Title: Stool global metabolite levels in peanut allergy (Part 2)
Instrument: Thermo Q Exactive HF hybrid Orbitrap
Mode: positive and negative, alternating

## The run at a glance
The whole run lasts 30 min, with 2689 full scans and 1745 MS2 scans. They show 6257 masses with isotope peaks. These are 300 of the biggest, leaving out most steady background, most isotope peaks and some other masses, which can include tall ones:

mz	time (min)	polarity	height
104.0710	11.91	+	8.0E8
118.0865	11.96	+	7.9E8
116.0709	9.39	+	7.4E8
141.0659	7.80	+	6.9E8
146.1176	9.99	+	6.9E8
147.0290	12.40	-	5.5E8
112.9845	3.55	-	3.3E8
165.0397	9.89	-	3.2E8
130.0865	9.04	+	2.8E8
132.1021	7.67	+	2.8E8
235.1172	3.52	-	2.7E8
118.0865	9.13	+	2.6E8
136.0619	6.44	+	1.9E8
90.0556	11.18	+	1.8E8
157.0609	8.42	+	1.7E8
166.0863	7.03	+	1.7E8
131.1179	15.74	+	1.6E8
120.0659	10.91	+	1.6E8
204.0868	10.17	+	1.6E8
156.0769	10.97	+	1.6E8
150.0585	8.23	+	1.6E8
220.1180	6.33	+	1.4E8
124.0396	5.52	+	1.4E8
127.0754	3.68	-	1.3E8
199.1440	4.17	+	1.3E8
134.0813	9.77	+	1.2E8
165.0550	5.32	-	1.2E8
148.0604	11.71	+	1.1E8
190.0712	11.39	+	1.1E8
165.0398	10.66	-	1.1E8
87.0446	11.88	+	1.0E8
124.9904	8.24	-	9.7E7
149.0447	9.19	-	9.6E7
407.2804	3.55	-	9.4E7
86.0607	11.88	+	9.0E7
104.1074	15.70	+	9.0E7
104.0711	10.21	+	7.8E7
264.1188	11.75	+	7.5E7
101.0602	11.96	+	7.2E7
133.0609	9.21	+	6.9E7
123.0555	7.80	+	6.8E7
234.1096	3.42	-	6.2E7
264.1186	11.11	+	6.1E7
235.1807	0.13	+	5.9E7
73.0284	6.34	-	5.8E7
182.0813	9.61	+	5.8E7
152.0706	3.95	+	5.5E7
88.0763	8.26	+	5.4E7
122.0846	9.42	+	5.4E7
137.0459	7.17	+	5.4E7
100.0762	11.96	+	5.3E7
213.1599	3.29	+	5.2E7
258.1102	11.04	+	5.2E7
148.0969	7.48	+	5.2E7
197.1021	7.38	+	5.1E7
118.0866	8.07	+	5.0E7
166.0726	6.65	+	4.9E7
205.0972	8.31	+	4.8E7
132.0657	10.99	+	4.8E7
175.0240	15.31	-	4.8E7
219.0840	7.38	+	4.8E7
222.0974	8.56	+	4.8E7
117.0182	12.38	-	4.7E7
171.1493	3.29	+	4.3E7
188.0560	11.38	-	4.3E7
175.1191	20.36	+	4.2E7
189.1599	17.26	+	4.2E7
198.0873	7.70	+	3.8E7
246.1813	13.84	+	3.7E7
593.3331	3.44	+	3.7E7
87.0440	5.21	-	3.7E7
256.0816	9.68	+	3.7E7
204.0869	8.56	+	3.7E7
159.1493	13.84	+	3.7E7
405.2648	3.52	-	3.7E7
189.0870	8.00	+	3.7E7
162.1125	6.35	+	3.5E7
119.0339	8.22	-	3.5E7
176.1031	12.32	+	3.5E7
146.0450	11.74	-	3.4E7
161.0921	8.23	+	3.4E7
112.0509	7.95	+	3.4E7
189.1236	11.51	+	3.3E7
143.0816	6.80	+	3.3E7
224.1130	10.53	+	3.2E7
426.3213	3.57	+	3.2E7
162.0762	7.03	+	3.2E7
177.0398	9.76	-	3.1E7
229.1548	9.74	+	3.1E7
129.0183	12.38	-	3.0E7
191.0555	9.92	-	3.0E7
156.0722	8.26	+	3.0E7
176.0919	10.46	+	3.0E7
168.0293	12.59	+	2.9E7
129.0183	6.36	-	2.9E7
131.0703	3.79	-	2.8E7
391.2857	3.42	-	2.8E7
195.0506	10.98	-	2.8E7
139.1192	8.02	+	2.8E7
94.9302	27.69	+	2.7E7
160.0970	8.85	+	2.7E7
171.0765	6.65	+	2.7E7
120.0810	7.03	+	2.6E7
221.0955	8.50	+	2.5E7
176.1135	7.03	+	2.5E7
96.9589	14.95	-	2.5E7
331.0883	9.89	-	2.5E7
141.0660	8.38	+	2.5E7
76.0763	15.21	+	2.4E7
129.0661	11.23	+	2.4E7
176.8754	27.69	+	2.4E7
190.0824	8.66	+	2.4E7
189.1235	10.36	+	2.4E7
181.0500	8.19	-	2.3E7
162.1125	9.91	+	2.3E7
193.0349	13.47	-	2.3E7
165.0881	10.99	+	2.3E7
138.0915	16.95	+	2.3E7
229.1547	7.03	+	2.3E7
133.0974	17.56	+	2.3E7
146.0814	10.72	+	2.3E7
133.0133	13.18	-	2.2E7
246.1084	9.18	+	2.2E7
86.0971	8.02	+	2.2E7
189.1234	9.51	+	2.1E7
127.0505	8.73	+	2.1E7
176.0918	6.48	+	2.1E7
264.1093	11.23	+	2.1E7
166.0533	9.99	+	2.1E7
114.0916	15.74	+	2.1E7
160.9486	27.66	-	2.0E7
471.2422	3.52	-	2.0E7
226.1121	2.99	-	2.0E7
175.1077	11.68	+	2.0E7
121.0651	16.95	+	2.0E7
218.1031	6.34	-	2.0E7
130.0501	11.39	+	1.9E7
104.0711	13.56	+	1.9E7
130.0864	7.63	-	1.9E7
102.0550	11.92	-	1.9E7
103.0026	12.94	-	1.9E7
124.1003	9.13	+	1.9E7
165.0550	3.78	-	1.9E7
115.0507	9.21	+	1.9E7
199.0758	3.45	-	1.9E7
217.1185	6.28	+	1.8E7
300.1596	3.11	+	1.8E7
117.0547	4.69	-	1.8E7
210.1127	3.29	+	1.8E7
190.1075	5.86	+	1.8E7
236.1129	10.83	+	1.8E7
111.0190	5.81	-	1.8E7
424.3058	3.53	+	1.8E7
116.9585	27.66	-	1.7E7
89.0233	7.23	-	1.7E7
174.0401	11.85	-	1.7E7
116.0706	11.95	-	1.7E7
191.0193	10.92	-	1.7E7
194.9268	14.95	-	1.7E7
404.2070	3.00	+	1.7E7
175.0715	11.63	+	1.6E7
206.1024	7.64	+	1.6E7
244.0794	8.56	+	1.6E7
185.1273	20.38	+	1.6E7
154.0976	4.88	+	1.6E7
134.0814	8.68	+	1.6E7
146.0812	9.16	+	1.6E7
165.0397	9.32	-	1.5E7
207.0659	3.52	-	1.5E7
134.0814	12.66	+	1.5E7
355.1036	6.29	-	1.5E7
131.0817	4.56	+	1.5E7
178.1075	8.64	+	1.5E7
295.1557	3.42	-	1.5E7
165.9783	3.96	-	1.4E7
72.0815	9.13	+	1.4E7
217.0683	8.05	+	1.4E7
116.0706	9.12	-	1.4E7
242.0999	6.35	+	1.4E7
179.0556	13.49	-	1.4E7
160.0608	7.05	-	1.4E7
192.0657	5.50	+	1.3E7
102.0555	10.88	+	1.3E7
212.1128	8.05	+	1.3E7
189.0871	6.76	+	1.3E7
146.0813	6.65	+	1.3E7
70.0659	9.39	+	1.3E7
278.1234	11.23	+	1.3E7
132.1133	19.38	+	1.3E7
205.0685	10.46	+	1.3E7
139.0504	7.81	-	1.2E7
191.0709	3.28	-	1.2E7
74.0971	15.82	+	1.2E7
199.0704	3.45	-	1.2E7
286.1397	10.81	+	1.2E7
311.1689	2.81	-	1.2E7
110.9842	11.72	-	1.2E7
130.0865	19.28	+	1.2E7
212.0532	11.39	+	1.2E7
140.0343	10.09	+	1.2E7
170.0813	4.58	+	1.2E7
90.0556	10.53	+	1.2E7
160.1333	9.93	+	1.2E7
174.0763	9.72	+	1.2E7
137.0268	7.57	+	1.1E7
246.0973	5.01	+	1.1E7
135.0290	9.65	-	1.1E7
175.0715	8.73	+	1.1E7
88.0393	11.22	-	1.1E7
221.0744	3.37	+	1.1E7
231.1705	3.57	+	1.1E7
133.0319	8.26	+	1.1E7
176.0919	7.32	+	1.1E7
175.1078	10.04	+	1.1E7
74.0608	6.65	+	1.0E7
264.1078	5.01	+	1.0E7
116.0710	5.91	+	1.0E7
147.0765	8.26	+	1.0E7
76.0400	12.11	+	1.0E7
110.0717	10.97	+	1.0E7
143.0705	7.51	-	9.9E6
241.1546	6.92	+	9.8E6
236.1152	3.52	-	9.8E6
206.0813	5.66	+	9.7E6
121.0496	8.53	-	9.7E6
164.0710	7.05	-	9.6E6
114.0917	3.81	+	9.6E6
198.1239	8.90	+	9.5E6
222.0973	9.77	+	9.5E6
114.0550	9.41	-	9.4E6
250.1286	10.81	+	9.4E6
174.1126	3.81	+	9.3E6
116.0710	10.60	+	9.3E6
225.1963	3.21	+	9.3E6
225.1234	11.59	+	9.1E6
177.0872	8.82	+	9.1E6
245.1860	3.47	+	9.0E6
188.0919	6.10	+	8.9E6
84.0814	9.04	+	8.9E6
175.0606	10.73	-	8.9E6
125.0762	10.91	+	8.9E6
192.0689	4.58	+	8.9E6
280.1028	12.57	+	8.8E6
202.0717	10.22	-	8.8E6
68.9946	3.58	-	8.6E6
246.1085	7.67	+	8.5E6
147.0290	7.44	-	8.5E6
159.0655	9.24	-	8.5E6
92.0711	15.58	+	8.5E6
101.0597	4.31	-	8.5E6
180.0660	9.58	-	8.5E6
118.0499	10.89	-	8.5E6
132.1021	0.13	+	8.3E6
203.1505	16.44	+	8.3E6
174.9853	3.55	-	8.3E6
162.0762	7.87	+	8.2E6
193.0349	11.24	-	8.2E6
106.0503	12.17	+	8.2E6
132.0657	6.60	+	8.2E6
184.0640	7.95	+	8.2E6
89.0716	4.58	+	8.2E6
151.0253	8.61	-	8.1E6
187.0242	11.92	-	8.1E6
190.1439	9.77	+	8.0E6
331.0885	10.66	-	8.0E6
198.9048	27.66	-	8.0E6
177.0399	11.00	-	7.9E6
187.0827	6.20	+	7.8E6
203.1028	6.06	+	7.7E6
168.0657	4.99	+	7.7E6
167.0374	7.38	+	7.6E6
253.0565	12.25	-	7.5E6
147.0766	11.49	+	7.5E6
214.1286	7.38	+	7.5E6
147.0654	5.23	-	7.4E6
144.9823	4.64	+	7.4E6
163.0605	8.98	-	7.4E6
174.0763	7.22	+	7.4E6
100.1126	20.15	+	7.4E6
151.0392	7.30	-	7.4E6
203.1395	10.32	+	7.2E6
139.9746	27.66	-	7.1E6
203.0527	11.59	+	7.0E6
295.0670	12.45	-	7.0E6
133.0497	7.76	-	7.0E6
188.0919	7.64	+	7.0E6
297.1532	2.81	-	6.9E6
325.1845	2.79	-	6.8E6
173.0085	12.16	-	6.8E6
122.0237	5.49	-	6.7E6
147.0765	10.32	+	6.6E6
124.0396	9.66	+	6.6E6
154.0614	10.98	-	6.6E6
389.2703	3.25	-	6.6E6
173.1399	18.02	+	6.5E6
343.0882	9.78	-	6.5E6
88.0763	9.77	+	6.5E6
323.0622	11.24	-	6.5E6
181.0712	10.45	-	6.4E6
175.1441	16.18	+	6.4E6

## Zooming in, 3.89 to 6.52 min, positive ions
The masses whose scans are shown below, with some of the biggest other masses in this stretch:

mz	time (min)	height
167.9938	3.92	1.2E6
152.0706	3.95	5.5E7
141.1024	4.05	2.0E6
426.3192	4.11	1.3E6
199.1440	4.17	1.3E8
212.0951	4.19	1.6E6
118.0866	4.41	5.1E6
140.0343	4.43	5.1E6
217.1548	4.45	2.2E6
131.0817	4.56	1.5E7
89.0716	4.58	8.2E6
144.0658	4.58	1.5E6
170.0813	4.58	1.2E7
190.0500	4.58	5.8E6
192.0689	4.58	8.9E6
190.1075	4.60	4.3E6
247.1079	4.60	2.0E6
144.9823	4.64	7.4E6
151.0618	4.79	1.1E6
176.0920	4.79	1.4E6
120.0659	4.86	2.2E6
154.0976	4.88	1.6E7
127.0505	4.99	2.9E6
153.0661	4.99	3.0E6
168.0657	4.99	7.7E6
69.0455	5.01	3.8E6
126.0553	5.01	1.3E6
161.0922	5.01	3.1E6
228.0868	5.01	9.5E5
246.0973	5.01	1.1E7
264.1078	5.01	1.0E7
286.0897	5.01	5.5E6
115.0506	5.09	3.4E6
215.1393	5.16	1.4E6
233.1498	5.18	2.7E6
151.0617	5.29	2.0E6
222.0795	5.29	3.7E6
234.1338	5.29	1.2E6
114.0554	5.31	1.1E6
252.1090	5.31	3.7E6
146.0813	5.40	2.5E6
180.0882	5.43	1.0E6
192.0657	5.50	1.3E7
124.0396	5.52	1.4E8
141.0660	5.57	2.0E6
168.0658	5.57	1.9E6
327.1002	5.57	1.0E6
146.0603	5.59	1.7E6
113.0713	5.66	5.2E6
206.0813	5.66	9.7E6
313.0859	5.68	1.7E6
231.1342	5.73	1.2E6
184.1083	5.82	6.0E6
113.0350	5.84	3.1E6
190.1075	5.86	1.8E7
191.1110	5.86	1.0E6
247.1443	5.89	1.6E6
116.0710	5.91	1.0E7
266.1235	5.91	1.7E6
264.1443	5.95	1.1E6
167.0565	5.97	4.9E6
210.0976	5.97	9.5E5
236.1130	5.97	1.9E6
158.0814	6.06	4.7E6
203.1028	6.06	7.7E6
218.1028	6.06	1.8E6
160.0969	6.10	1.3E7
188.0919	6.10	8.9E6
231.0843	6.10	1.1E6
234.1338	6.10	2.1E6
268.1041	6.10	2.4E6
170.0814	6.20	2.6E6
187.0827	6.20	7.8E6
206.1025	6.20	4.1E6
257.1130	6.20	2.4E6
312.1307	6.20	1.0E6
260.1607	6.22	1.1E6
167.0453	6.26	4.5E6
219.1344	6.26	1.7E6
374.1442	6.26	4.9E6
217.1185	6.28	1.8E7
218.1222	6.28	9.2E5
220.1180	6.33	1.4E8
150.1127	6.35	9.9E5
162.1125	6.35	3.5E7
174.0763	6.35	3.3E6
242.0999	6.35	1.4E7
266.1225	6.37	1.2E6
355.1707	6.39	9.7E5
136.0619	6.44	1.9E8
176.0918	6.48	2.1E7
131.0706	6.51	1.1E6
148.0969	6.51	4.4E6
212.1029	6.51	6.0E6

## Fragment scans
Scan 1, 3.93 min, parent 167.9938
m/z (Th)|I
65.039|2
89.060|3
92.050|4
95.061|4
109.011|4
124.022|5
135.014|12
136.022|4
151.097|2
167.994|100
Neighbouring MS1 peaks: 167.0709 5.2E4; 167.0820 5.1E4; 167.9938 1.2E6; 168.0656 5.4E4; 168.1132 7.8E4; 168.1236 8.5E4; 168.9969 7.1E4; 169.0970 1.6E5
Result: [M+H]+ of C7H5NS2, probably 2-Mercaptobenzothiazole, Sc1nc2ccccc2s1. Confidence 0.87. Class: Benzothiazoles.
Chance of each structure for C7H5NS2 [M+H]+:
2-Mercaptobenzothiazole, Sc1nc2ccccc2s1, p=87%
none of these, p=13%
Assigned peaks:
167.994: precursor
136.022: C7H6NS+ loss of S
135.014: C7H5NS+•
124.022: C6H6NS+ loss of CS
109.011: C6H5S+ loss of CHNS
92.050: C6H6N+ loss of CS2
65.039: C5H5+

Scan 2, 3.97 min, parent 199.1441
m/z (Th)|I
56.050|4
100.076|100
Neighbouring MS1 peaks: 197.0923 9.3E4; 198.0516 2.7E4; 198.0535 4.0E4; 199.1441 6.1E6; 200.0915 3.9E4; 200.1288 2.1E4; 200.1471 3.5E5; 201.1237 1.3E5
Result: Ion formula C10H19N2O2+; adduct and structure open. Confidence 0.99.
Assigned peaks:
100.076: C5H10NO+ loss of C5H9NO

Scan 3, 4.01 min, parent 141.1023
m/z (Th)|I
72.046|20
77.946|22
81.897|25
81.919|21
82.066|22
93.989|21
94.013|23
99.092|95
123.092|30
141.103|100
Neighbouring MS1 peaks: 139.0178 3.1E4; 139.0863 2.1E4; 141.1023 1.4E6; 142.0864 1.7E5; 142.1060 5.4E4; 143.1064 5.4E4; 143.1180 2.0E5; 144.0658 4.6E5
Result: Best ion formula, uncertain: C7H13N2O+.

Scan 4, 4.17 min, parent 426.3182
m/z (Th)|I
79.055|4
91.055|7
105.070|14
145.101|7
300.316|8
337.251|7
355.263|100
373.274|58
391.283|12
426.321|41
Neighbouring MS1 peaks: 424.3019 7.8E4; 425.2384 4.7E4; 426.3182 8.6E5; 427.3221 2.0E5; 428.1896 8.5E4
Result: Fragments with one fitting formula: 145.101 C11H13+, 105.070 C8H9+, 91.055 C7H7+.

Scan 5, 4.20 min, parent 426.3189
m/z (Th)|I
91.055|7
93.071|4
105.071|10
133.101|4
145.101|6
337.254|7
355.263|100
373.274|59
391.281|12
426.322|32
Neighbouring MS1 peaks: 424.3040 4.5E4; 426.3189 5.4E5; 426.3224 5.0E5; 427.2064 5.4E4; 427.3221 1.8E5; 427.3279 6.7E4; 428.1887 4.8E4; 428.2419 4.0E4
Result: [M+NH4]+ of C24H40O5; best candidate, uncertain: cholic acid, CC(CCC(=O)O)C1CCC2C3C(O)CC4CC(O)CCC4(C)C3CC(O)C12C. Confidence 0.53. Class: Steroids and steroid derivatives.
Chance of each structure for C24H40O5 [M+NH4]+:
cholic acid, CC(CCC(=O)O)C1CCC2C3C(O)CC4CC(O)CCC4(C)C3CC(O)C12C, p=53%
Muricholic acid, CC(CCC(=O)O)C1CCC2C3C(O)C(O)C4CC(O)CCC4(C)C3CCC12C, p=7%
none of these, p=40%
Assigned peaks:
426.322: precursor
373.274: C24H37O3+ loss of 2 H2O + NH3
355.263: C24H35O2+
337.254: C24H33O+
145.101: C11H13+
105.071: C8H9+
91.055: C7H7+

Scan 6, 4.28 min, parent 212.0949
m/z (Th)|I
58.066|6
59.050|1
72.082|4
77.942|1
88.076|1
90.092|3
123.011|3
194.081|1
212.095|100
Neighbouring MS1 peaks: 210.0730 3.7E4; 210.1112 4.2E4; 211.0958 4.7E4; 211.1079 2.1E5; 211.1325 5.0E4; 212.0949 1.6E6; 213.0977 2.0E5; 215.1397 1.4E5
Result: Ion formula C7H18NO4S+; adduct and structure open. Confidence 1.00. Class: Organic sulfonic acids and derivatives.
Assigned peaks:
212.095: precursor
123.011: C3H7O3S+ loss of C4H11NO
90.092: C4H12NO+
88.076: C4H10NO+
72.082: C4H10N+
59.050: C3H7O+
58.066: C3H8N+

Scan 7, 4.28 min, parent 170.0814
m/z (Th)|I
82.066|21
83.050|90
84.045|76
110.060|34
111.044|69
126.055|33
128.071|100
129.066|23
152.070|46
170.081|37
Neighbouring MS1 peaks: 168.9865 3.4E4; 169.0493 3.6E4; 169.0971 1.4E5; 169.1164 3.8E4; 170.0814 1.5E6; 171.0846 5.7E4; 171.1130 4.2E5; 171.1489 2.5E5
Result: Ion formula C8H12NO3+; adduct and structure open. Confidence 1.00.
Assigned peaks:
170.081: precursor
152.070: C8H10NO2+ loss of H2O
128.071: C6H10NO2+ loss of C2H2O
126.055: C6H8NO2+ loss of C2H4O
111.044: C6H7O2+ loss of C2H5NO
110.060: C6H8NO+ loss of C2H4O2
84.045: C4H6NO+ loss of C4H6O2
83.050: C5H7O+ loss of C3H5NO2
82.066: C5H8N+ loss of C3H4O3

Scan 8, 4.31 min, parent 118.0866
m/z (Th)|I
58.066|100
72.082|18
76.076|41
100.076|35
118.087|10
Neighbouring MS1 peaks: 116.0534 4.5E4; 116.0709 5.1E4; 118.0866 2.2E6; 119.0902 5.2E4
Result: Ion formula C5H12NO2+; adduct and structure open. Confidence 1.00. Class: Carboxylic acids and derivatives.
Assigned peaks:
118.087: precursor
100.076: C5H10NO+ loss of H2O
76.076: C3H10NO+ loss of C2H2O
72.082: C4H10N+ loss of CH2O2
58.066: C3H8N+ loss of C2H4O2

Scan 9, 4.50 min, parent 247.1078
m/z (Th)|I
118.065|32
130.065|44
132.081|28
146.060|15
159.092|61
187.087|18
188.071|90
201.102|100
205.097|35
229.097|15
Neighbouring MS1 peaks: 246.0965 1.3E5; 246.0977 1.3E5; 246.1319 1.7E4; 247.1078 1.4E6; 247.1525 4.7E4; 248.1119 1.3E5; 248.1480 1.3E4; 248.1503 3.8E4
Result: Putatively N-Acetyltryptophan (C13H14N2O3, [M+H]+): C(=O)(O)C(Cc1c[nH]c2ccccc12)NC(C)=O. (Carboxylic acids and derivatives).
Assigned peaks:
229.097: C13H13N2O2+ loss of H2O
205.097: C11H13N2O2+ loss of C2H2O
201.102: C12H13N2O+ loss of CH2O2
188.071: C11H10NO2+ from *C(Cc1c[nH]c2ccccc12)C(=O)O
187.087: C11H11N2O+ loss of C2H4O2
159.092: C10H11N2+ tryptophan immonium
146.060: C9H8NO+
132.081: C9H10N+ from *Cc1c[nH]c2ccccc12
130.065: C9H8N+ indolylmethyl (quinolinium)
118.065: C8H8N+ from *c1c[nH]c2ccccc12

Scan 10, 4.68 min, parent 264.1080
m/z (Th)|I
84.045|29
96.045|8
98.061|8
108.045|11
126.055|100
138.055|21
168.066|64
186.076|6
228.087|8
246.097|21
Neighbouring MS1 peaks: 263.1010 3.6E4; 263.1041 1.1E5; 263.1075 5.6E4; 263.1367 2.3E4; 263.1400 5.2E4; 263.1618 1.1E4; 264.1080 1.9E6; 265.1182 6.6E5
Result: Likely formula C10H17NO7 ([M+H]+, ion C10H18NO7+). Confidence 0.99. Class: Organooxygen compounds.
Chance of each structure for C10H17NO7 [M+H]+:
CC(=O)NC1C(O)OC(COC(C)=O)C(O)C1O, p=28%
CC(=O)N(C(C)=O)C1C(O)OC(CO)C(O)C1O, p=9%
none of these, p=63%
Assigned peaks:
246.097: C10H16NO6+ loss of H2O
228.087: C10H14NO5+ loss of 2 H2O
186.076: C8H12NO4+ loss of C2H6O3
168.066: C8H10NO3+
138.055: C7H8NO2+
126.055: C6H8NO2+
108.045: C6H6NO+
98.061: C5H8NO+
96.045: C5H6NO+
84.045: C4H6NO+

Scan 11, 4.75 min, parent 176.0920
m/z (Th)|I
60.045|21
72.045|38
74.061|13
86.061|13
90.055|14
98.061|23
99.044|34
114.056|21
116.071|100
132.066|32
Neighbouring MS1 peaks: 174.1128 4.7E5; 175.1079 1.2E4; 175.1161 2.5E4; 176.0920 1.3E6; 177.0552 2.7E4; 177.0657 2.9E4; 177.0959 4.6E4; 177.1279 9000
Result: Ion formula C7H14NO4+; adduct and structure open. Confidence 0.98.
Assigned peaks:
132.066: C5H10NO3+ loss of C2H4O
116.071: C5H10NO2+ loss of C2H4O2
114.056: C5H8NO2+ loss of C2H6O2
99.044: C5H7O2+ loss of C2H7NO2
98.061: C5H8NO+ loss of C2H6O3
90.055: C3H8NO2+ loss of C4H6O2
86.061: C4H8NO+ loss of C3H6O3
74.061: C3H8NO+
72.045: C3H6NO+
60.045: C2H6NO+

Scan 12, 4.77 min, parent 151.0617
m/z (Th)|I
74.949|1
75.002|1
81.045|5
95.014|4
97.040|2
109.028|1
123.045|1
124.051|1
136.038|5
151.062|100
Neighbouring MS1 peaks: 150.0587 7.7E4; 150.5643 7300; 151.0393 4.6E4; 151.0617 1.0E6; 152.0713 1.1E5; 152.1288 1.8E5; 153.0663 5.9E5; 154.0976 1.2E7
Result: Best ion formula, uncertain: C6H7N4O+. Confidence 0.56.
Assigned peaks:
151.062: precursor
136.038: C5H4N4O+•
124.051: C5H6N3O+ loss of HCN
109.028: C4H3N3O+•
97.040: C4H5N2O+ loss of C2H2N2
81.045: C4H5N2+ loss of C2H2N2O

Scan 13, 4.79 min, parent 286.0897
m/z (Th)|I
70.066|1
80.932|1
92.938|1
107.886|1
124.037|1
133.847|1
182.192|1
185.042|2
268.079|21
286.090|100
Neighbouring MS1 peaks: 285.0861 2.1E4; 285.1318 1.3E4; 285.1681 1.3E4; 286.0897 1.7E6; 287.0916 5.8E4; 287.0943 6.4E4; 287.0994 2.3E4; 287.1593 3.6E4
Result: Elutes with scan 10, and the two masses fit one molecule, C10H17NO7, as [M+H]+ there and [M+Na]+ here. The ion is then C10H17NNaO7+.
Chance of each structure for C10H17NO7 [M+Na]+:
CC(=O)N(C(C)=O)C1C(O)OC(CO)C(O)C1O, p=10%
CC(=O)NC1C(O)OC(COC(C)=O)C(O)C1O, p=7%
CC(=O)N(C(C)=O)C(C=O)C(O)C(O)C(O)CO, p=3%
none of these, p=80%
Assigned peaks:
286.090: precursor
268.079: C10H15NNaO6+ loss of H2O
185.042: C6H10NaO5+

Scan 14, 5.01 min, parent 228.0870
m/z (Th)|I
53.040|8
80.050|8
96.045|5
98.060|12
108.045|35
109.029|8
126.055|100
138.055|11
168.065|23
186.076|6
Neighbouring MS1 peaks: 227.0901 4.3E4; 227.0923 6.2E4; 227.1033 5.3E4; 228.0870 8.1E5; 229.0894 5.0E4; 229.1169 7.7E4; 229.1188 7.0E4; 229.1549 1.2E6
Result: This mass peaks at the same time as that of scan 10, and the two masses fit one molecule, C10H17NO7, as [M+H]+ there and [M+H-2H2O]+ here. The ion is then C10H14NO5+.
Assigned peaks:
186.076: C8H12NO4+ loss of C2H2O
168.065: C8H10NO3+ loss of C2H4O2
138.055: C7H8NO2+ loss of C3H6O3
126.055: C6H8NO2+
109.029: C6H5O2+
108.045: C6H6NO+
98.060: C5H8NO+
96.045: C5H6NO+
80.050: C5H6N+
53.040: C4H5+

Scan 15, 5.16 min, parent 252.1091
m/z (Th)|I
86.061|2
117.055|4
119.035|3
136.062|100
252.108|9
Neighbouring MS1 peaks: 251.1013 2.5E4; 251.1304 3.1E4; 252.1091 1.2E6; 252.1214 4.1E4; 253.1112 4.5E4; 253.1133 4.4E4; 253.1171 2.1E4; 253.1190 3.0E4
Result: [M+H]+ of C10H13N5O3; best candidate, uncertain: Deoxyadenosine, Nc1ncnc2c1ncn2C1CC(O)C(CO)O1. Confidence 0.56.
Chance of each structure for C10H13N5O3 [M+H]+:
Deoxyadenosine, Nc1ncnc2c1ncn2C1CC(O)C(CO)O1, p=56%
5'-deoxyadenosine, CC1OC(n2cnc3c(N)ncnc32)C(O)C1O, p=5%
none of these, p=39%
Assigned peaks:
252.108: precursor
136.062: C5H6N5+
117.055: C5H9O3+

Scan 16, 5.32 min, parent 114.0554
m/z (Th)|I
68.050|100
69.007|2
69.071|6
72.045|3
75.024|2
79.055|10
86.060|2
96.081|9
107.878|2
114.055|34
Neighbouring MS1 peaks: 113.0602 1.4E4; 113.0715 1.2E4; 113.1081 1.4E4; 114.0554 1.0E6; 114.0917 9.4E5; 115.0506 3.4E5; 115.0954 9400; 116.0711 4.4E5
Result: Ion formula C5H8NO2+; adduct and structure open. Confidence 1.00. Class: Carboxylic acids and derivatives.
Chance of each structure:
1-Pyrroline-5-carboxylic acid, O=C(O)C1CCC=N1 as [M+H]+, p=35%
4-hydroxyproline, O=C(O)C1CC(O)CN1 as [M+H-H2O]+, p=5%
Propargylglycine, C#CCC(N)C(=O)O as [M+H]+, p=4%
Acetic acid, 2-(prop-2-ynylamino)-, C#CCNCC(=O)O as [M+H]+, p=3%
none of these, p=53%
Assigned peaks:
114.055: precursor
68.050: C4H6N+ loss of CH2O2

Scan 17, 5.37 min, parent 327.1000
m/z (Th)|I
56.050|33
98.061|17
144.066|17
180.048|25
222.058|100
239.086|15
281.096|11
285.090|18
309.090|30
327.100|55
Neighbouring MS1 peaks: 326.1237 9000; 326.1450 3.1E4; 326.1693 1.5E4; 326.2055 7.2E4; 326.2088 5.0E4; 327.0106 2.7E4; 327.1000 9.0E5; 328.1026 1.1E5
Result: Neutral losses: H2O to 309.090, C2H2O to 285.090, CH2O2 to 281.096. Fragments with one fitting formula: 144.066 C6H10NO3+, 98.061 C5H8NO+.

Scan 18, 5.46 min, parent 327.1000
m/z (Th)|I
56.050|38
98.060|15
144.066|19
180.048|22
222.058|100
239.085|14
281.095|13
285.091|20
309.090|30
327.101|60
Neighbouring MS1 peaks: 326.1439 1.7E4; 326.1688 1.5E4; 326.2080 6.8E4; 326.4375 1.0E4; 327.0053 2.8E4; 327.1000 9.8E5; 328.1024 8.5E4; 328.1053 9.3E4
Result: Neutral losses: H2O to 309.090, CH2O2 to 281.095. Fragments with one fitting formula: 144.066 C6H10NO3+, 98.060 C5H8NO+, 56.050 C3H6N+. Formula candidates: C14H19N2O5S+, score 0.29.

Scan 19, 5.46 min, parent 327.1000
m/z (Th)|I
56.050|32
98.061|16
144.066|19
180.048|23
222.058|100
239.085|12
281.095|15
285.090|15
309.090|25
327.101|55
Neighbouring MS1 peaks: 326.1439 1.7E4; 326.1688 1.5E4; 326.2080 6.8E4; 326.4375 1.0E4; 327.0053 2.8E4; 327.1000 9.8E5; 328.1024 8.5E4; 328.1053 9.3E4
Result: Neutral losses: H2O to 309.090, C2H2O to 285.090, CH2O2 to 281.095. Fragments with one fitting formula: 144.066 C6H10NO3+, 98.061 C5H8NO+.

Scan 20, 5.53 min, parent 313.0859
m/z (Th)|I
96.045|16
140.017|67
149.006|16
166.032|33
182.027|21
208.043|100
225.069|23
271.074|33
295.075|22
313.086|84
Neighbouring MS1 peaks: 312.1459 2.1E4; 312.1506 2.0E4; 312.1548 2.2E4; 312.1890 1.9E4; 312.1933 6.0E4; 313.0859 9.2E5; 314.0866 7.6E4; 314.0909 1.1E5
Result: [M+H]+ of C13H16N2O5S, probably Acetaminophen mercapturate, CC(=O)Nc1ccc(O)c(SCC(NC(C)=O)C(=O)O)c1. Confidence 0.73. Class: Carboxylic acids and derivatives.
Chance of each structure for C13H16N2O5S [M+H]+:
Acetaminophen mercapturate, CC(=O)Nc1ccc(O)c(SCC(NC(C)=O)C(=O)O)c1, p=73%
none of these, p=27%
Assigned peaks:
313.086: precursor
295.075: C13H15N2O4S+ loss of H2O
271.074: C11H15N2O4S+ loss of C2H2O
225.069: C10H13N2O2S+ loss of C3H4O3
208.043: C10H10NO2S+
182.027: C8H8NO2S+ from *Sc1cc(NC(C)=O)ccc1O
166.032: C8H8NOS+
149.006: C8H5OS+
140.017: C6H6NOS+
96.045: C5H6NO+

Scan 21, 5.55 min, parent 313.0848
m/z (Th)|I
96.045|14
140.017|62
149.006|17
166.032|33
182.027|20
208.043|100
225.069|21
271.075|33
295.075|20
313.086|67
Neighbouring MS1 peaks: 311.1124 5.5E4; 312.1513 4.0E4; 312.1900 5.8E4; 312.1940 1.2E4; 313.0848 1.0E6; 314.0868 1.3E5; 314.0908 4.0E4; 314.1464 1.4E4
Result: [M+H]+ of C13H16N2O5S, probably Acetaminophen mercapturate, CC(=O)Nc1ccc(O)c(SCC(NC(C)=O)C(=O)O)c1. Confidence 0.74. Class: Carboxylic acids and derivatives.
Chance of each structure for C13H16N2O5S [M+H]+:
Acetaminophen mercapturate, CC(=O)Nc1ccc(O)c(SCC(NC(C)=O)C(=O)O)c1, p=74%
none of these, p=26%
Assigned peaks:
313.086: precursor
295.075: C13H15N2O4S+ loss of H2O
271.075: C11H15N2O4S+ loss of C2H2O
225.069: C10H13N2O2S+ loss of C3H4O3
208.043: C10H10NO2S+
182.027: C8H8NO2S+ from *Sc1cc(NC(C)=O)ccc1O
166.032: C8H8NOS+
149.006: C8H5OS+
140.017: C6H6NOS+
96.045: C5H6NO+

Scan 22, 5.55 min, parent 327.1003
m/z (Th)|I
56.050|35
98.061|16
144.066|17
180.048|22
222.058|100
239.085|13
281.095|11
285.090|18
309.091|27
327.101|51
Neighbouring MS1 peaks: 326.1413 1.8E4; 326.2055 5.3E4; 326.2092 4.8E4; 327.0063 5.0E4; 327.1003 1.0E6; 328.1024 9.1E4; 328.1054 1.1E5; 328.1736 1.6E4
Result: Neutral losses: H2O to 309.091, C2H2O to 285.090, CH2O2 to 281.095. Fragments with one fitting formula: 144.066 C6H10NO3+, 98.061 C5H8NO+, 56.050 C3H6N+. Formula candidates: C14H19N2O5S+, score 0.40.

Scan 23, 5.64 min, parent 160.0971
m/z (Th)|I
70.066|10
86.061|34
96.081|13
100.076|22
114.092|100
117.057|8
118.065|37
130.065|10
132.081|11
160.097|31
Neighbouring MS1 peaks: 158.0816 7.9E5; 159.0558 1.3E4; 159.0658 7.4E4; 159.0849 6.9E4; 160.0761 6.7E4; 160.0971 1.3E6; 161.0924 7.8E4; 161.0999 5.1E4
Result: Ion formula C7H14NO3+; adduct and structure open. Confidence 0.99.
Assigned peaks:
160.097: precursor
114.092: C6H12NO+ loss of CH2O2
100.076: C5H10NO+ loss of C2H4O2
96.081: C6H10N+ loss of CH2O2 + H2O
86.061: C4H8NO+ loss of C3H6O2
70.066: C4H8N+ loss of C3H6O3

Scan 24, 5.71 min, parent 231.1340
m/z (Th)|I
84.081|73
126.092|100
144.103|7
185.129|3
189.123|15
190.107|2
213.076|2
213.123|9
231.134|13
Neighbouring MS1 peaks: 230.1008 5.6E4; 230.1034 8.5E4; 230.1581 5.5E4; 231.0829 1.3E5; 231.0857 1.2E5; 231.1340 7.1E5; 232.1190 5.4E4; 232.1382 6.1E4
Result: [M+H]+ of C10H18N2O4, probably N,N'-Diacetyl-lysine, CC(=O)NCCCCC(NC(C)=O)C(=O)O. Confidence 0.77. Class: Carboxylic acids and derivatives.
Chance of each structure for C10H18N2O4 [M+H]+:
N,N'-Diacetyl-lysine, CC(=O)NCCCCC(NC(C)=O)C(=O)O, p=77%
none of these, p=23%
Assigned peaks:
231.134: precursor
213.123: C10H17N2O3+ loss of H2O
189.123: C8H17N2O3+ loss of C2H2O
144.103: C7H14NO2+ loss of C3H5NO2
126.092: C7H12NO+
84.081: C5H10N+

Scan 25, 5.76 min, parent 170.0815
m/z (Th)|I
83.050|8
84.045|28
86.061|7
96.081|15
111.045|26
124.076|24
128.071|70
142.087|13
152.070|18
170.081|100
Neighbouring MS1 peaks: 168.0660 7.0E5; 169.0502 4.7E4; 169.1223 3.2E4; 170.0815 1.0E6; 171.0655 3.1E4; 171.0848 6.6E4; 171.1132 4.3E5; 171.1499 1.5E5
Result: Likely formula C8H11NO3 ([M+H]+, ion C8H12NO3+). Confidence 0.75.
Assigned peaks:
170.081: precursor
152.070: C8H10NO2+ loss of H2O
142.087: C7H12NO2+ loss of CO
128.071: C6H10NO2+ loss of C2H2O
124.076: C7H10NO+ loss of CH2O2
111.045: C6H7O2+ loss of C2H5NO
96.081: C6H10N+ loss of C2H2O3
86.061: C4H8NO+ loss of C4H4O2
84.045: C4H6NO+ loss of C4H6O2
83.050: C5H7O+ loss of C3H5NO2

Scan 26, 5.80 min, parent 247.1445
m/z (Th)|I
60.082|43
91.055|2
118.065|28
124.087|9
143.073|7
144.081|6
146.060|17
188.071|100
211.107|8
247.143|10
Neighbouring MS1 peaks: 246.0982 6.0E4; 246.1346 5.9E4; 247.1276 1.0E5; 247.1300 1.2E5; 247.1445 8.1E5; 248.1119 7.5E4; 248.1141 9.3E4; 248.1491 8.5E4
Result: Hypaphorine, C14H19N2O2, [M]+, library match (level 2). SMILES C[N+](C)(C)C(Cc1c[nH]c2ccccc12)C(=O)O No standard was run, so an isomer is possible. Belongs to Organic acids and derivatives / Carboxylic acids and derivatives.
Assigned peaks:
247.143: precursor
188.071: C11H10NO2+ from *C(Cc1c[nH]c2ccccc12)C(=O)O
146.060: C9H8NO+
144.081: C10H10N+
118.065: C8H8N+ from *c1c[nH]c2ccccc12
91.055: C7H7+
60.082: C3H10N+ protonated trimethylamine

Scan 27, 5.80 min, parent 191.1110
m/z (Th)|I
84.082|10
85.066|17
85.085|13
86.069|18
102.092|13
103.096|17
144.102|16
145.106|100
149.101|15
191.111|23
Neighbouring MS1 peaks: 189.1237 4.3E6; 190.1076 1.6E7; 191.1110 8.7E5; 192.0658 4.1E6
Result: Ion formula C8H16NO4+; adduct and structure open. The selected precursor is its M+1 isotope peak.

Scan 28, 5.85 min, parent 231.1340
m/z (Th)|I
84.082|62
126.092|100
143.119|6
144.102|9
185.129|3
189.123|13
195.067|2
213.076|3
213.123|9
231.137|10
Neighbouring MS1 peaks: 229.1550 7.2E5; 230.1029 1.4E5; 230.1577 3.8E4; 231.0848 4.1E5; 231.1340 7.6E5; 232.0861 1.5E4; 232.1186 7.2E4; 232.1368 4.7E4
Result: [M+H]+ of C10H18N2O4, probably N,N'-Diacetyl-lysine, CC(=O)NCCCCC(NC(C)=O)C(=O)O. Confidence 0.76. Class: Carboxylic acids and derivatives.
Chance of each structure for C10H18N2O4 [M+H]+:
N,N'-Diacetyl-lysine, CC(=O)NCCCCC(NC(C)=O)C(=O)O, p=76%
none of these, p=24%
Assigned peaks:
231.137: precursor
213.123: C10H17N2O3+ loss of H2O
189.123: C8H17N2O3+ loss of C2H2O
144.102: C7H14NO2+ loss of C3H5NO2
143.119: C7H15N2O+ loss of C3H4O3
126.092: C7H12NO+
84.082: C5H10N+

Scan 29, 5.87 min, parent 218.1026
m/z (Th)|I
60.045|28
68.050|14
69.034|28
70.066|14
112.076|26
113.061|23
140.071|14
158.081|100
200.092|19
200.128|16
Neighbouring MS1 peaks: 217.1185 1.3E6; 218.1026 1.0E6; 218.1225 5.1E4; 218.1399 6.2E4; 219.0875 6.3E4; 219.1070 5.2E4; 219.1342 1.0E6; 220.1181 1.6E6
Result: Likely formula C9H15NO5 ([M+H]+, ion C9H16NO5+). Confidence 0.78.
Assigned peaks:
200.092: C9H14NO4+ loss of H2O
158.081: C7H12NO3+ loss of C2H4O2
140.071: C7H10NO2+ loss of C2H6O3
113.061: C6H9O2+
112.076: C6H10NO+
69.034: C4H5O+
68.050: C4H6N+
60.045: C2H6NO+

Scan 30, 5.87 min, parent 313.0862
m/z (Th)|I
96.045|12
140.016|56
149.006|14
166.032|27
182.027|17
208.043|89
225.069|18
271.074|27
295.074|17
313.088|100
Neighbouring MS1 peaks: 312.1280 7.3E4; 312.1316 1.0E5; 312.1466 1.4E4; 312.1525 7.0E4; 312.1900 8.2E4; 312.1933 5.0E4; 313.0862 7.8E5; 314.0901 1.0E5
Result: Fragments with one fitting formula: 96.045 C5H6NO+. Formula candidates: C13H17N2O5S+, score 0.40.

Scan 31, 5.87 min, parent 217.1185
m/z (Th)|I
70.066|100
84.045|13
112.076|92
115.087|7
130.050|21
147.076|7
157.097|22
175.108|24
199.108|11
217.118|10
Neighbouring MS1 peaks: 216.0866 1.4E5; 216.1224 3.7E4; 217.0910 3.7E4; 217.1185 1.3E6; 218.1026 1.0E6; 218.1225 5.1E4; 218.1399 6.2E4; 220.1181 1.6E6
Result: [M+H]+ of C9H16N2O4. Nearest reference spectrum 2,5-Bis(acetylamino)pentanoic acid, CC(=O)NCCCC(NC(C)=O)C(=O)O; the fit is partial, so an isomer is as likely. Class: Organic acids and derivatives / Carboxylic acids and derivatives.
Assigned peaks:
217.118: precursor
199.108: C9H15N2O3+ loss of H2O
175.108: C7H15N2O3+ loss of C2H2O
157.097: C7H13N2O2+ loss of C2H4O2
130.050: C5H8NO3+ loss of C4H9NO
115.087: C5H11N2O+
112.076: C6H10NO+
70.066: C4H8N+

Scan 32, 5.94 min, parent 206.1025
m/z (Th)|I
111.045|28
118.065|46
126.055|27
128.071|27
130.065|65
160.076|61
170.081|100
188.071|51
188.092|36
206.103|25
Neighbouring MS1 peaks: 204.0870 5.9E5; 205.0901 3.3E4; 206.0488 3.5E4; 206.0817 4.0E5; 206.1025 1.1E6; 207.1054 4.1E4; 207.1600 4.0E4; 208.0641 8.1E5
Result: Likely formula C8H15NO5 ([M+H]+, ion C8H16NO5+). Confidence 0.84.
Chance of each structure for C8H15NO5 [M+H]+:
2-(Acetylamino)-2,6-Dideoxy-Alpha-Galactopyranose, CC(=O)NC1C(O)OC(C)C(O)C1O, p=35%
1-Deoxy-N-acetylglucosamine, CC(=O)NC1COC(CO)C(O)C1O, p=8%
4-acetamido-4,6-dideoxy-galactose, CC(=O)NC1C(C)OC(O)C(O)C1O, p=7%
none of these, p=50%
Assigned peaks:
206.103: precursor
188.092: C8H14NO4+ loss of H2O
170.081: C8H12NO3+ loss of 2 H2O
128.071: C6H10NO2+ loss of C2H6O3
126.055: C6H8NO2+
111.045: C6H7O2+

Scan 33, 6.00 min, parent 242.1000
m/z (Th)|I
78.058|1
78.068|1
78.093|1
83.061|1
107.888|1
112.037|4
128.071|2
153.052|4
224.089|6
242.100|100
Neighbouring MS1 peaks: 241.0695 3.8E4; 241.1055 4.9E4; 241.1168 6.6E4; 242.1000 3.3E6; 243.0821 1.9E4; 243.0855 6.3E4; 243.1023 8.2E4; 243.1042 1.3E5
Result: [M+Na]+ of C9H17NO5, probably pantothenic acid, CC(C)(CO)C(O)C(=O)NCCC(=O)O. Confidence 0.81.
Chance of each structure for C9H17NO5 [M+Na]+:
pantothenic acid, CC(C)(CO)C(O)C(=O)NCCC(=O)O, p=81%
none of these, p=19%
Assigned peaks:
242.100: precursor
224.089: C9H15NNaO4+ loss of H2O
153.052: C6H10NaO3+ loss of C3H7NO2
128.071: C6H10NO2+
112.037: C3H7NNaO2+

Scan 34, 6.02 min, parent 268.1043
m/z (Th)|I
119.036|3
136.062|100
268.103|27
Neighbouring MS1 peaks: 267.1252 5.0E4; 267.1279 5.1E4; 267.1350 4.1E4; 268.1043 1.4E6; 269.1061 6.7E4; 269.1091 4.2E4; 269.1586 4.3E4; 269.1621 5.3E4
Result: Ion formula C10H14N5O4+; adduct and structure open. Confidence 0.99.
Chance of each structure for C10H13N5O4 [M+H]+:
2-(hydroxymethyl)-5-(2-imino-1H-purin-9-yl)oxolane-3,4-diol, N=c1nc2c(c[nH]1)ncn2C1OC(CO)C(O)C1O, p=11%
Adenosine, Nc1ncnc2c1ncn2C1OC(CO)C(O)C1O, p=6%
Nc1nncc2c1ncn2C1OC(CO)C(O)C1O, p=4%
none of these, p=79%
Assigned peaks:
268.103: precursor
136.062: C5H6N5+

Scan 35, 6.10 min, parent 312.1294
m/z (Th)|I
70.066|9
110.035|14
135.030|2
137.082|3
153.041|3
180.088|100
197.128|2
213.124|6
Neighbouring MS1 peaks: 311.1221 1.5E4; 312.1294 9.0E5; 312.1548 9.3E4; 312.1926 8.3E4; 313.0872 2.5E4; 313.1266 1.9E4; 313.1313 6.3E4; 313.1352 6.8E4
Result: Likely N2,N2-Dimethylguanosine, CN(C)c1nc2c(ncn2C2OC(CO)C(O)C2O)c(=O)[nH]1 or a close isomer (C12H17N5O5, [M+H]+). Confidence 0.75. Class: Purine nucleosides.
Chance of each structure for C12H17N5O5 [M+H]+:
N2,N2-Dimethylguanosine, CN(C)c1nc2c(ncn2C2OC(CO)C(O)C2O)c(=O)[nH]1, p=38%
none of these, p=62%
Assigned peaks:
213.124: C10H17N2O3+ loss of C2HN3O2
180.088: C7H10N5O+
110.035: C4H4N3O+
70.066: C4H8N+

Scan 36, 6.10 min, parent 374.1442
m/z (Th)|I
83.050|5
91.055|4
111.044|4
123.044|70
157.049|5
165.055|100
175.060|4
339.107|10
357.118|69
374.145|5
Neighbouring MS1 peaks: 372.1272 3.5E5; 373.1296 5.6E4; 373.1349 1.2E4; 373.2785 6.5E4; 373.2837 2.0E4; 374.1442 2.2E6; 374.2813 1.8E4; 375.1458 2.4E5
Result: Best ion formula, uncertain: C16H24NO9+. Confidence 0.69.
Assigned peaks:
374.145: precursor
357.118: C16H21O9+ loss of NH3
339.107: C16H19O8+ loss of H2O + NH3
165.055: C9H9O3+
157.049: C7H9O4+
123.044: C7H7O2+
111.044: C6H7O2+
83.050: C5H7O+

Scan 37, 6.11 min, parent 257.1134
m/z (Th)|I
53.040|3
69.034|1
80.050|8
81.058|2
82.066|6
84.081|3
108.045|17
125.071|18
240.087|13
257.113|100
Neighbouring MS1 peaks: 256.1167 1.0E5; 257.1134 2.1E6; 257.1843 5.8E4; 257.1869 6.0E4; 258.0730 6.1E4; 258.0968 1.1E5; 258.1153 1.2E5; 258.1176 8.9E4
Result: [M+H]+ of C11H16N2O5; best candidate, uncertain: 1-(beta-Ribofuranosyl)-1,4-dihydronicotinamide, NC(=O)C1=CN(C2OC(CO)C(O)C2O)C=CC1. Confidence 0.50.
Chance of each structure for C11H16N2O5 [M+H]+:
1-(beta-Ribofuranosyl)-1,4-dihydronicotinamide, NC(=O)C1=CN(C2OC(CO)C(O)C2O)C=CC1, p=50%
none of these, p=50%
Assigned peaks:
257.113: precursor
240.087: C11H14NO5+ loss of NH3
125.071: C6H9N2O+
108.045: C6H6NO+
84.081: C5H10N+
82.066: C5H8N+
80.050: C5H6N+
69.034: C4H5O+
53.040: C4H5+

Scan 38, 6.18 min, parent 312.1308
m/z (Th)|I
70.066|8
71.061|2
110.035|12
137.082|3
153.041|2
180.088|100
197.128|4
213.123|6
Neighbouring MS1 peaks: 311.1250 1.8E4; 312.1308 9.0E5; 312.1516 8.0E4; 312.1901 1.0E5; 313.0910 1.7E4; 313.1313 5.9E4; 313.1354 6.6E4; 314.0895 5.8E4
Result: Likely N2,N2-Dimethylguanosine, CN(C)c1nc2c(ncn2C2OC(CO)C(O)C2O)c(=O)[nH]1 or a close isomer (C12H17N5O5, [M+H]+). Confidence 0.75. Class: Purine nucleosides.
Chance of each structure for C12H17N5O5 [M+H]+:
N2,N2-Dimethylguanosine, CN(C)c1nc2c(ncn2C2OC(CO)C(O)C2O)c(=O)[nH]1, p=38%
none of these, p=62%
Assigned peaks:
213.123: C10H17N2O3+ loss of C2HN3O2
180.088: C7H10N5O+
110.035: C4H4N3O+
70.066: C4H8N+

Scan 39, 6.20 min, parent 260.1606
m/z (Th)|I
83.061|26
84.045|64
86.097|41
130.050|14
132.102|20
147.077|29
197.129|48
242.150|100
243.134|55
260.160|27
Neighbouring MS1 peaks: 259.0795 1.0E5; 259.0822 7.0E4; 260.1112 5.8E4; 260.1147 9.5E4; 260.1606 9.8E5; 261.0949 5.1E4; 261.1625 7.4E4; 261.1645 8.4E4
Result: Likely formula C11H21N3O4 ([M+H]+, ion C11H22N3O4+). Confidence 0.95. Class: Carboxylic acids and derivatives.
Chance of each structure for C11H21N3O4 [M+H]+:
Gln-Ile, CCC(C)C(NC(=O)C(N)CCC(N)=O)C(=O)O, p=10%
Gln-Leu, CC(C)CC(NC(=O)C(N)CCC(N)=O)C(=O)O, p=6%
none of these, p=84%
Assigned peaks:
260.160: precursor
243.134: C11H19N2O4+ loss of NH3
242.150: C11H20N3O3+ loss of H2O
197.129: C10H17N2O2+ loss of CH5NO2
147.077: C5H11N2O3+
132.102: C6H14NO2+
130.050: C5H8NO3+
86.097: C5H12N+
84.045: C4H6NO+
83.061: C4H7N2+

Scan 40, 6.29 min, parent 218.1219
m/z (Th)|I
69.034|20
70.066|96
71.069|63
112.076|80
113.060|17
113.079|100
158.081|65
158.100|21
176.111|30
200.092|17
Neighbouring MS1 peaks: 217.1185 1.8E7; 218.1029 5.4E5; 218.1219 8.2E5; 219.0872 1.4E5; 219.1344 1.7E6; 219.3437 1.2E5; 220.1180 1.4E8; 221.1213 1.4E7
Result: Likely formula C9H16N2O4 ([M+H]+, ion C9H17N2O4+). Confidence 0.93. Class: Carboxylic acids and derivatives. The selected precursor is its M+1 isotope peak.

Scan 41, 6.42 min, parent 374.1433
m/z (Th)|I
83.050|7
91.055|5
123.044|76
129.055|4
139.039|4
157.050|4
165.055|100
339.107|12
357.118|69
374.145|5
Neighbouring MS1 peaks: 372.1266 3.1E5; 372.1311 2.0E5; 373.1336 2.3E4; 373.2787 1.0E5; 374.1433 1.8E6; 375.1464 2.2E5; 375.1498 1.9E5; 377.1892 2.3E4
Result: Best ion formula, uncertain: C16H24NO9+. Confidence 0.69.
Assigned peaks:
374.145: precursor
357.118: C16H21O9+ loss of NH3
339.107: C16H19O8+ loss of H2O + NH3
165.055: C9H9O3+
139.039: C7H7O3+
123.044: C7H7O2+
91.055: C7H7+
83.050: C5H7O+

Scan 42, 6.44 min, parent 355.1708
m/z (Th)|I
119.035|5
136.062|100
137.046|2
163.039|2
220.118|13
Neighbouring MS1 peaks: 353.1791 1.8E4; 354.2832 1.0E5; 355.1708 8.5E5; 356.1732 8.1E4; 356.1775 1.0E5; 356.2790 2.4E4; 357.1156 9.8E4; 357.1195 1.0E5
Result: Fragments with one fitting formula: 136.062 C5H6N5+, 119.035 C5H3N4+. Possible markers: 136.062 (protonated adenine).

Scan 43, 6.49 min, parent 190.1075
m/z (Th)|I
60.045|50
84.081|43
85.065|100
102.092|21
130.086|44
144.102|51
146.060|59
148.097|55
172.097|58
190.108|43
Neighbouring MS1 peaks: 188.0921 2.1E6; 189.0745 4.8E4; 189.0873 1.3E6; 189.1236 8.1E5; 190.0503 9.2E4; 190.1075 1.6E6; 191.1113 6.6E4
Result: Ion formula C8H16NO4+; adduct and structure open. Confidence 1.00. Class: Carboxylic acids and derivatives.
Assigned peaks:
190.108: precursor
172.097: C8H14NO3+ loss of H2O
148.097: C6H14NO3+ loss of C2H2O
144.102: C7H14NO2+ loss of CH2O2
130.086: C6H12NO2+ loss of C2H4O2
102.092: C5H12NO+ loss of C3H4O3
85.065: C5H9O+
84.081: C5H10N+
60.045: C2H6NO+

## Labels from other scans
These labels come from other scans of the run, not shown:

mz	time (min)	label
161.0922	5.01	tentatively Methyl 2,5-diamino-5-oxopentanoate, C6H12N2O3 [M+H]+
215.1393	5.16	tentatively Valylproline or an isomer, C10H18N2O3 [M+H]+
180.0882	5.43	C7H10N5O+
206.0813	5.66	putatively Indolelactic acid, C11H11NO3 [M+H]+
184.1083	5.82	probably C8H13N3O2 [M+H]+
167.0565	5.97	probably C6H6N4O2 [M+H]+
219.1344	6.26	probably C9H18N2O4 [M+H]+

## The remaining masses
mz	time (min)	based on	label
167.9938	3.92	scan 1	likely 2-Mercaptobenzothiazole, C7H5NS2 [M+H]+, usually a lab contaminant
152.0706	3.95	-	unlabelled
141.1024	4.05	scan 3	tentatively C7H13N2O+
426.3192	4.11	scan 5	tentatively cholic acid, C24H40O5 [M+NH4]+
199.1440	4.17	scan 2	C10H19N2O2+
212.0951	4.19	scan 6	C7H18NO4S+
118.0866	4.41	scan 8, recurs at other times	C5H12NO2+ (perhaps background, or a peak's tail)
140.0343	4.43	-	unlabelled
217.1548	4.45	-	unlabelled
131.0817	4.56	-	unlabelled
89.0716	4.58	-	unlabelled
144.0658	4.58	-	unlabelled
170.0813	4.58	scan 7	C8H12NO3+
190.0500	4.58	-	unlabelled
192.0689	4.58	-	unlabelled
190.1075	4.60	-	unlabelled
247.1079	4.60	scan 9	putatively N-Acetyltryptophan, C13H14N2O3 [M+H]+
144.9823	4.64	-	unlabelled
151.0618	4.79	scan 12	tentatively C6H7N4O+
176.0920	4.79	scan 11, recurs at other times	C7H14NO4+ (perhaps background, or a peak's tail)
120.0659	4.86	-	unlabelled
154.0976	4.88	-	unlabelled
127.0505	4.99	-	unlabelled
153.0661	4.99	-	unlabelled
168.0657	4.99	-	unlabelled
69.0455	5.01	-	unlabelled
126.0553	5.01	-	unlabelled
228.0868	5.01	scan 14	C10H14NO5+
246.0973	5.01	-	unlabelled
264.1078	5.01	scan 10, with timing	probably [M+H]+ of the molecule that gives 286.0897 (C10H17NO7)
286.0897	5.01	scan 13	probably C10H17NO7 [M+Na]+
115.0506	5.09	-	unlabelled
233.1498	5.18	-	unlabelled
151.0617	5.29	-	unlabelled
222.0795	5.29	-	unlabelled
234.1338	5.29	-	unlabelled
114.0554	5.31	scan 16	C5H8NO2+
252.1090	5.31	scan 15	tentatively Deoxyadenosine, C10H13N5O3 [M+H]+
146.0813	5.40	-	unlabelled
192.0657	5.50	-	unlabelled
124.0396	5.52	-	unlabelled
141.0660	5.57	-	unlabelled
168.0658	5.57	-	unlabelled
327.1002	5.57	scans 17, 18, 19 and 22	unlabelled
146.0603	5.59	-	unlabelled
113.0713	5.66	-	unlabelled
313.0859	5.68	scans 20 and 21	likely Acetaminophen mercapturate, C13H16N2O5S [M+H]+
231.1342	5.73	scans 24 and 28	likely N,N'-Diacetyl-lysine, C10H18N2O4 [M+H]+
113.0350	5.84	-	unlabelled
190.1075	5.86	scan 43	C8H16NO4+
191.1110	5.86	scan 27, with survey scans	probably an isotope peak of 190.1075
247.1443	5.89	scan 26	putatively Hypaphorine, C14H19N2O2 [M]+
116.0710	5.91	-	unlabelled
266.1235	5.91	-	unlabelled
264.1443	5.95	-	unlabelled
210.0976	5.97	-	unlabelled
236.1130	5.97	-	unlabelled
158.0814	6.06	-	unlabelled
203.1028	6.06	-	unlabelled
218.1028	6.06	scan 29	probably C9H15NO5 [M+H]+
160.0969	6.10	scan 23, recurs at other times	C7H14NO3+ (perhaps background, or a peak's tail)
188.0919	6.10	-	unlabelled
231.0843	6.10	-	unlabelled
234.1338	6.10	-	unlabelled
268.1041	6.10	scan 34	C10H14N5O4+
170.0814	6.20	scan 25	probably C8H11NO3 [M+H]+
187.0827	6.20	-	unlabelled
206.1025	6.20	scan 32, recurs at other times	probably C8H15NO5 [M+H]+ (perhaps background, or a peak's tail)
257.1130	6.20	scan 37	tentatively 1-(beta-Ribofuranosyl)-1,4-dihydronicotinamide, C11H16N2O5 [M+H]+
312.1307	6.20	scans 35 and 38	likely N2,N2-Dimethylguanosine or an isomer, C12H17N5O5 [M+H]+
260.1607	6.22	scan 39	probably C11H21N3O4 [M+H]+
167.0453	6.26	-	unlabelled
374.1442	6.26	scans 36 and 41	tentatively C16H24NO9+
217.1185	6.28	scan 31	tentatively 2,5-Bis(acetylamino)pentanoic acid or an isomer, C9H16N2O4 [M+H]+
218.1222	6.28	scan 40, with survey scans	probably an isotope peak of 217.1185
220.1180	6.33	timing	probably [M+H]+ of the molecule that gives 242.0999 (likely pantothenic acid)
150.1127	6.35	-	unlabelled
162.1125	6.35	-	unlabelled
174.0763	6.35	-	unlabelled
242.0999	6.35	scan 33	likely pantothenic acid, C9H17NO5 [M+Na]+
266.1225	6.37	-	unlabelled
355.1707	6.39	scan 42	unlabelled
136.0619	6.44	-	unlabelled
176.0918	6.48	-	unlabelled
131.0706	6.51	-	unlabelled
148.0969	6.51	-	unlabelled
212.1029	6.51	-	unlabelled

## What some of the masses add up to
- At 5.01 min, 2 masses probably come from one molecule, C10H17NO7: 286.0897 [M+Na]+ and 264.1078 [M+H]+.
- At 6.35 min, 2 masses probably come from one molecule, likely pantothenic acid (C9H17NO5): 242.0999 [M+Na]+ and 220.1180 [M+H]+.